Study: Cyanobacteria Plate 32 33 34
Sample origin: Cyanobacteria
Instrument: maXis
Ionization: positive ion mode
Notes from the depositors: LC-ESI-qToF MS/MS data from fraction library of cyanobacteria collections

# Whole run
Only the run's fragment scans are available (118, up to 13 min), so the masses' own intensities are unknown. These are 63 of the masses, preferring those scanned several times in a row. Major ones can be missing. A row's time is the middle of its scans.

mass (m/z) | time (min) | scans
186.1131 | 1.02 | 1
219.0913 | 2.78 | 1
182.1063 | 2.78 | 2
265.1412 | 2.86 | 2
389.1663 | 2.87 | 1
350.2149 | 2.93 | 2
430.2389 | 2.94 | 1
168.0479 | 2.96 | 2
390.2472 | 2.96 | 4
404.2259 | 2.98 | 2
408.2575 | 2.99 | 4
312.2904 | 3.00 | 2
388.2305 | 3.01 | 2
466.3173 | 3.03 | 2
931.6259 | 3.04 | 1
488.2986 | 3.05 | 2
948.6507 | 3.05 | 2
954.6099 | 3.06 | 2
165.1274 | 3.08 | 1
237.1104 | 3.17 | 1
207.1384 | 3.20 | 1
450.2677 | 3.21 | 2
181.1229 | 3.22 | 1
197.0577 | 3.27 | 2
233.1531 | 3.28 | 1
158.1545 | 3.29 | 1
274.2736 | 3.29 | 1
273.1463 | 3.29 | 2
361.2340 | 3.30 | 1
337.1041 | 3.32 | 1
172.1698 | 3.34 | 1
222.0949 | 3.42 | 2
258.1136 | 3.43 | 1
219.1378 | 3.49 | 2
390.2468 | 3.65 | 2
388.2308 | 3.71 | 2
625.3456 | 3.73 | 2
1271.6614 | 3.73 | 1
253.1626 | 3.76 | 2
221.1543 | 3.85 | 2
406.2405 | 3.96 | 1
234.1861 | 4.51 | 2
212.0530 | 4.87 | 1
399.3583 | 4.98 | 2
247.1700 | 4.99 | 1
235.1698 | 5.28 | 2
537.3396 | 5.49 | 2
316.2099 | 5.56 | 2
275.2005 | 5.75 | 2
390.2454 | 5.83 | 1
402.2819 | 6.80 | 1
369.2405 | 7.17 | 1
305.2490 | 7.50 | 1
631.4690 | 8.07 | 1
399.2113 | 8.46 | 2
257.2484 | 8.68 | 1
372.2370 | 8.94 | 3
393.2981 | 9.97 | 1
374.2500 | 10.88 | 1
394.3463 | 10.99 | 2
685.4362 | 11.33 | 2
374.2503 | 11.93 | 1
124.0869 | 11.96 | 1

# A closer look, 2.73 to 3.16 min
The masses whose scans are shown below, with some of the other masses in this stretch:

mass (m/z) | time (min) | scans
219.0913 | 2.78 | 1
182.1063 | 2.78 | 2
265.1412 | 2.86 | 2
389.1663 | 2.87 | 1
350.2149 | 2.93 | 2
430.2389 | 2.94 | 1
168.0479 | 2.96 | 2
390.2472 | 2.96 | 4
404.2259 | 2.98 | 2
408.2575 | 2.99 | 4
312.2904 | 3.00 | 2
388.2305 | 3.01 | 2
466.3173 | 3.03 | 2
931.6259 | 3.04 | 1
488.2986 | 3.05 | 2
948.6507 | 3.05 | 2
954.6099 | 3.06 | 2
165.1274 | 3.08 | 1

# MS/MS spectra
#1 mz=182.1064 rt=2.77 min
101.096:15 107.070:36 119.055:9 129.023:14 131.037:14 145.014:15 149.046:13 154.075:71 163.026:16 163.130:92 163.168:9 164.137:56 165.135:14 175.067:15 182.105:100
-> Precursor loses C2H4 to 154.075. Formula: undetermined. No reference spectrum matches.

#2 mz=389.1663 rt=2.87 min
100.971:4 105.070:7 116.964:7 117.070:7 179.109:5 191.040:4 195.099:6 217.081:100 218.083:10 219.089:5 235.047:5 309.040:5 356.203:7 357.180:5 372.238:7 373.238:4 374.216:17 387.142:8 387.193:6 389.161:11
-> Fragments with one fitting formula: 117.070 C9H9+, 105.070 C8H9+. Formula: undetermined. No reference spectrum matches.

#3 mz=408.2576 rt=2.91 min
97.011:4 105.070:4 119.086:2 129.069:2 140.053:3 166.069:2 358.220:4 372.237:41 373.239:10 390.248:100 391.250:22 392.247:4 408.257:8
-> Best ion formula, uncertain: C23H38NO3S+. (p = 0.59).
Fragment ions: 97.011 C5H5S+; 105.070 C8H9+; 372.237 C23H34NOS+ (2 H2O lost); 390.248 C23H36NO2S+ (H2O lost); 408.257 C23H38NO3S+ precursor

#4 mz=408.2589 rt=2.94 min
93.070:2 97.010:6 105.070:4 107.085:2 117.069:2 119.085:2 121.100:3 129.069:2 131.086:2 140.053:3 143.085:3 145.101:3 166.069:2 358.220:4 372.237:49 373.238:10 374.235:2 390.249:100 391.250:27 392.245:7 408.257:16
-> Best ion formula, uncertain: C23H38NO3S+. (p = 0.59).
Fragment ions: 97.010 C5H5S+; 358.220 C22H32NOS+; 372.237 C23H34NOS+ (2 H2O lost); 390.249 C23H36NO2S+ (H2O lost); 408.257 C23H38NO3S+ precursor

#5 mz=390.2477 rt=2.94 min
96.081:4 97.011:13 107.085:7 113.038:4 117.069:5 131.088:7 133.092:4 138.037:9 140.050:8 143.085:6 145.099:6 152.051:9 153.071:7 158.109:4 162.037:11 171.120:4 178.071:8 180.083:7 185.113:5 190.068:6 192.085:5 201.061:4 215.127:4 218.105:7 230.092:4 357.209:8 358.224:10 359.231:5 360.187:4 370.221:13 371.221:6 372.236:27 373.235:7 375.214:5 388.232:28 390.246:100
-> Best ion formula, uncertain: C23H36NO2S+. A better scan would help confirm this.

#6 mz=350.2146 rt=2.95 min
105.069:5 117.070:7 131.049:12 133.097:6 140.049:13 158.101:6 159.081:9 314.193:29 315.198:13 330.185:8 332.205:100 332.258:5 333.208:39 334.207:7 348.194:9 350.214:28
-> Precursor loses H2O to 332.205, 2 H2O to 314.193. Fragments with one fitting formula: 117.070 C9H9+. Formula: undetermined. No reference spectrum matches.

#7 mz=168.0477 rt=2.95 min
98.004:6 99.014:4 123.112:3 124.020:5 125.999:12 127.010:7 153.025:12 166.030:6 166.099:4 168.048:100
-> Best ion formula, uncertain: C8H10NOS+. This spectrum alone may not be enough to confirm it.

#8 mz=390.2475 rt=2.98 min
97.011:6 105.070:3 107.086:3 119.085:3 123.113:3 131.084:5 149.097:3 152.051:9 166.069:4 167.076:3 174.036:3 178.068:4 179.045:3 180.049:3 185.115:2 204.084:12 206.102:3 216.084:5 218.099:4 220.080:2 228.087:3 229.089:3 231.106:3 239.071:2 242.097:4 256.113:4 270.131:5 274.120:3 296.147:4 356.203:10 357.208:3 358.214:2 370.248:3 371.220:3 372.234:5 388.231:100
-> Best ion formula, uncertain: C23H36NO2S+.

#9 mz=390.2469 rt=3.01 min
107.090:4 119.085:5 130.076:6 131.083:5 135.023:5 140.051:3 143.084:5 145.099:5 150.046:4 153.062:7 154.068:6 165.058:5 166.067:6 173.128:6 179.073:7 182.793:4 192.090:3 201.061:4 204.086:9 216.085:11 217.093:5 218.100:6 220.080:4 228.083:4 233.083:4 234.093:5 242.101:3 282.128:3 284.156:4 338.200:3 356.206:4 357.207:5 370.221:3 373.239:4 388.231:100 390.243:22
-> Best ion formula, uncertain: C23H36NO2S+. A better scan would help confirm this.

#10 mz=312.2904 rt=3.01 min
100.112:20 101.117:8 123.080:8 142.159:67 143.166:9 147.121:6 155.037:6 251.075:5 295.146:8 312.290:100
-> Ion formula C19H38NO2+; adduct and structure open. (p = 1.00).
Fragment ions: 100.112 C6H14N+; 123.080 C8H11O+; 142.159 C9H20N+; 312.290 C19H38NO2+ precursor

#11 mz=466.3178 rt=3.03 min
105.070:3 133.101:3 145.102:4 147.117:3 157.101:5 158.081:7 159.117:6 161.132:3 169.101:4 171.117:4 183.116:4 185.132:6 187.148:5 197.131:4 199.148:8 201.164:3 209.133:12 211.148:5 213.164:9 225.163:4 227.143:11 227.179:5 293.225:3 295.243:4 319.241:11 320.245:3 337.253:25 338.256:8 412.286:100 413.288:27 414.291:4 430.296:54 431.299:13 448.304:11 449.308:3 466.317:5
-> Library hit: glycocholic acid; C26H43NO6; [M+H]+; O=C(O)CNC(=O)CCC(C)C1CCC2C3C(O)CC4CC(O)CCC4(C)C3CC(O)C12C. Belongs to Lipids and lipid-like molecules / Steroids and steroid derivatives.
Fragment ions: 157.101 C12H13+; 158.081 C7H12NO3+ (*C(C)CCC(=O)NCC(=O)O); 159.117 C12H15+; 169.101 C13H13+; 171.117 C13H15+; 183.116 C14H15+; 185.132 C14H17+; 187.148 C14H19+; 197.131 C15H17+; 199.148 C15H19+; 201.164 C15H21+; 209.133 C16H17+; 211.148 C16H19+; 213.164 C16H21+; 225.163 C17H21+; 227.143 C16H19O+; 227.179 C17H23+; 319.241 C24H31+; 337.253 C24H33O+; 412.286 C26H38NO3+ (3 H2O lost); 430.296 C26H40NO4+ (2 H2O lost); 448.304 C26H42NO5+ (H2O lost); 466.317 C26H44NO6+ precursor

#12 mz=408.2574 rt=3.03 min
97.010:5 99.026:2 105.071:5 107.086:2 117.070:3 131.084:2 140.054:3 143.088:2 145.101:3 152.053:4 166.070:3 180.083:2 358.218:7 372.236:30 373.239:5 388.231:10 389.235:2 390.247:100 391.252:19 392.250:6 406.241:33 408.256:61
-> Best ion formula, uncertain: C23H38NO3S+. (p = 0.59).
Fragment ions: 97.010 C5H5S+; 105.071 C8H9+; 358.218 C22H32NOS+; 372.236 C23H34NOS+ (2 H2O lost); 390.247 C23H36NO2S+ (H2O lost); 408.256 C23H38NO3S+ precursor

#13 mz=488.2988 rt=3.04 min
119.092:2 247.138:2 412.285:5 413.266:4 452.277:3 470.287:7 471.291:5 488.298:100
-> Comes out with scan 11, and the two masses fit one molecule, C26H43NO6, as [M+H]+ there and [M+Na]+ here. [M+Na]+ of C26H43NO6; best candidate, uncertain: glycocholic acid, CC(CCC(=O)NCC(=O)O)C1CCC2C3C(O)CC4CC(O)CCC4(C)C3CC(O)C12C. (p = 0.55). Class: Steroids and steroid derivatives.
Possible structures for C26H43NO6 [M+Na]+ (probability): glycocholic acid, CC(CCC(=O)NCC(=O)O)C1CCC2C3C(O)CC4CC(O)CCC4(C)C3CC(O)C12C 55%; CC(CCC(=O)NCC(=O)O)C1CCC2C3CC(O)C4CC(O)CCC4(C)C3CC(O)C12C 4%; none of these 41%
Fragment ions: 412.285 C26H38NO3+; 413.266 C24H38NaO4+ (C2H5NO2 lost); 470.287 C26H41NNaO5+ (H2O lost); 488.298 C26H43NNaO6+ precursor

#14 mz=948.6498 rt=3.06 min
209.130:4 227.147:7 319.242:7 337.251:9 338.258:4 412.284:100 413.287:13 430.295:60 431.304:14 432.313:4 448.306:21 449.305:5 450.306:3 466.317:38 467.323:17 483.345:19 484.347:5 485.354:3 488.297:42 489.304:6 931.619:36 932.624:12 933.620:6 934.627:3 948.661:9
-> Appears at about the same time as scan 11, and the two masses fit one molecule, C26H43NO6, as [M+H]+ there and [2M+NH4]+ here. [2M+NH4]+ of C26H43NO6; a weak lead is glycocholic acid, CC(CCC(=O)NCC(=O)O)C1CCC2C3C(O)CC4CC(O)CCC4(C)C3CC(O)C12C or something close to it. Another ion of the same compound would help confirm this. (p = 0.61).
Fragment ions: 319.242 C24H31+; 337.251 C24H33O+; 412.284 C26H38NO3+; 430.295 C26H40NO4+; 431.304 C29H39N2O+; 448.306 C26H42NO5+; 449.305 C30H41O3+; 466.317 C26H44NO6+; 931.619 C52H87N2O12+ (NH3 lost); 948.661 C52H90N3O12+ precursor

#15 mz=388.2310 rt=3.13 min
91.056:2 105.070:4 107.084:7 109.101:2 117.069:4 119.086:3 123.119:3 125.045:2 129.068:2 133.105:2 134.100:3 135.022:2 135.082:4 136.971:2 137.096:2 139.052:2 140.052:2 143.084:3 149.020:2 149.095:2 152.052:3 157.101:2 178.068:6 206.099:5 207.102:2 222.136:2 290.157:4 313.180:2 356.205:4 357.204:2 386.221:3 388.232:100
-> Precursor loses CH4O to 356.205. Fragments with one fitting formula: 157.101 C12H13+, 137.096 C9H13O+, 119.086 C9H11+, 117.069 C9H9+, 109.101 C8H13+, 105.070 C8H9+. Formula: undetermined. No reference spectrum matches.

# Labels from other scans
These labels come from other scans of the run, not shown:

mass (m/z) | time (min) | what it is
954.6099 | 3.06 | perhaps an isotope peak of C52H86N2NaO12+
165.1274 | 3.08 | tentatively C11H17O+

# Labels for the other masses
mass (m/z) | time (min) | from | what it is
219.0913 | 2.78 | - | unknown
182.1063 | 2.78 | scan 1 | unknown
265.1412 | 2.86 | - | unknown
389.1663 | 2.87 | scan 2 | unknown
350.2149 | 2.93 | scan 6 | unknown
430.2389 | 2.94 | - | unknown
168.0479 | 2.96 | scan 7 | tentatively C8H10NOS+
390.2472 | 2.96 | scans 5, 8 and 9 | tentatively C23H36NO2S+
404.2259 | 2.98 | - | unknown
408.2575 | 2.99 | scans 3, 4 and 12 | tentatively C23H38NO3S+
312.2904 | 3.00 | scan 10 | C19H38NO2+
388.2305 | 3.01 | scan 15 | unknown
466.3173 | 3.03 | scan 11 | putatively glycocholic acid, C26H43NO6 [M+H]+
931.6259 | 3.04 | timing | probably [2M+H]+ of the molecule that gives 466.3173 (putatively glycocholic acid)
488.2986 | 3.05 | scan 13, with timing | probably [M+Na]+ of the molecule that gives 466.3173 (putatively glycocholic acid)
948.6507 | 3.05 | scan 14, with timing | probably [2M+NH4]+ of the molecule that gives 466.3173 (putatively glycocholic acid)

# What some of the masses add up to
- At 3.03 min, 4 masses probably come from one molecule, putatively glycocholic acid (C26H43NO6): 466.3173 [M+H]+, 488.2986 [M+Na]+, 931.6259 [2M+H]+ and 948.6507 [2M+NH4]+.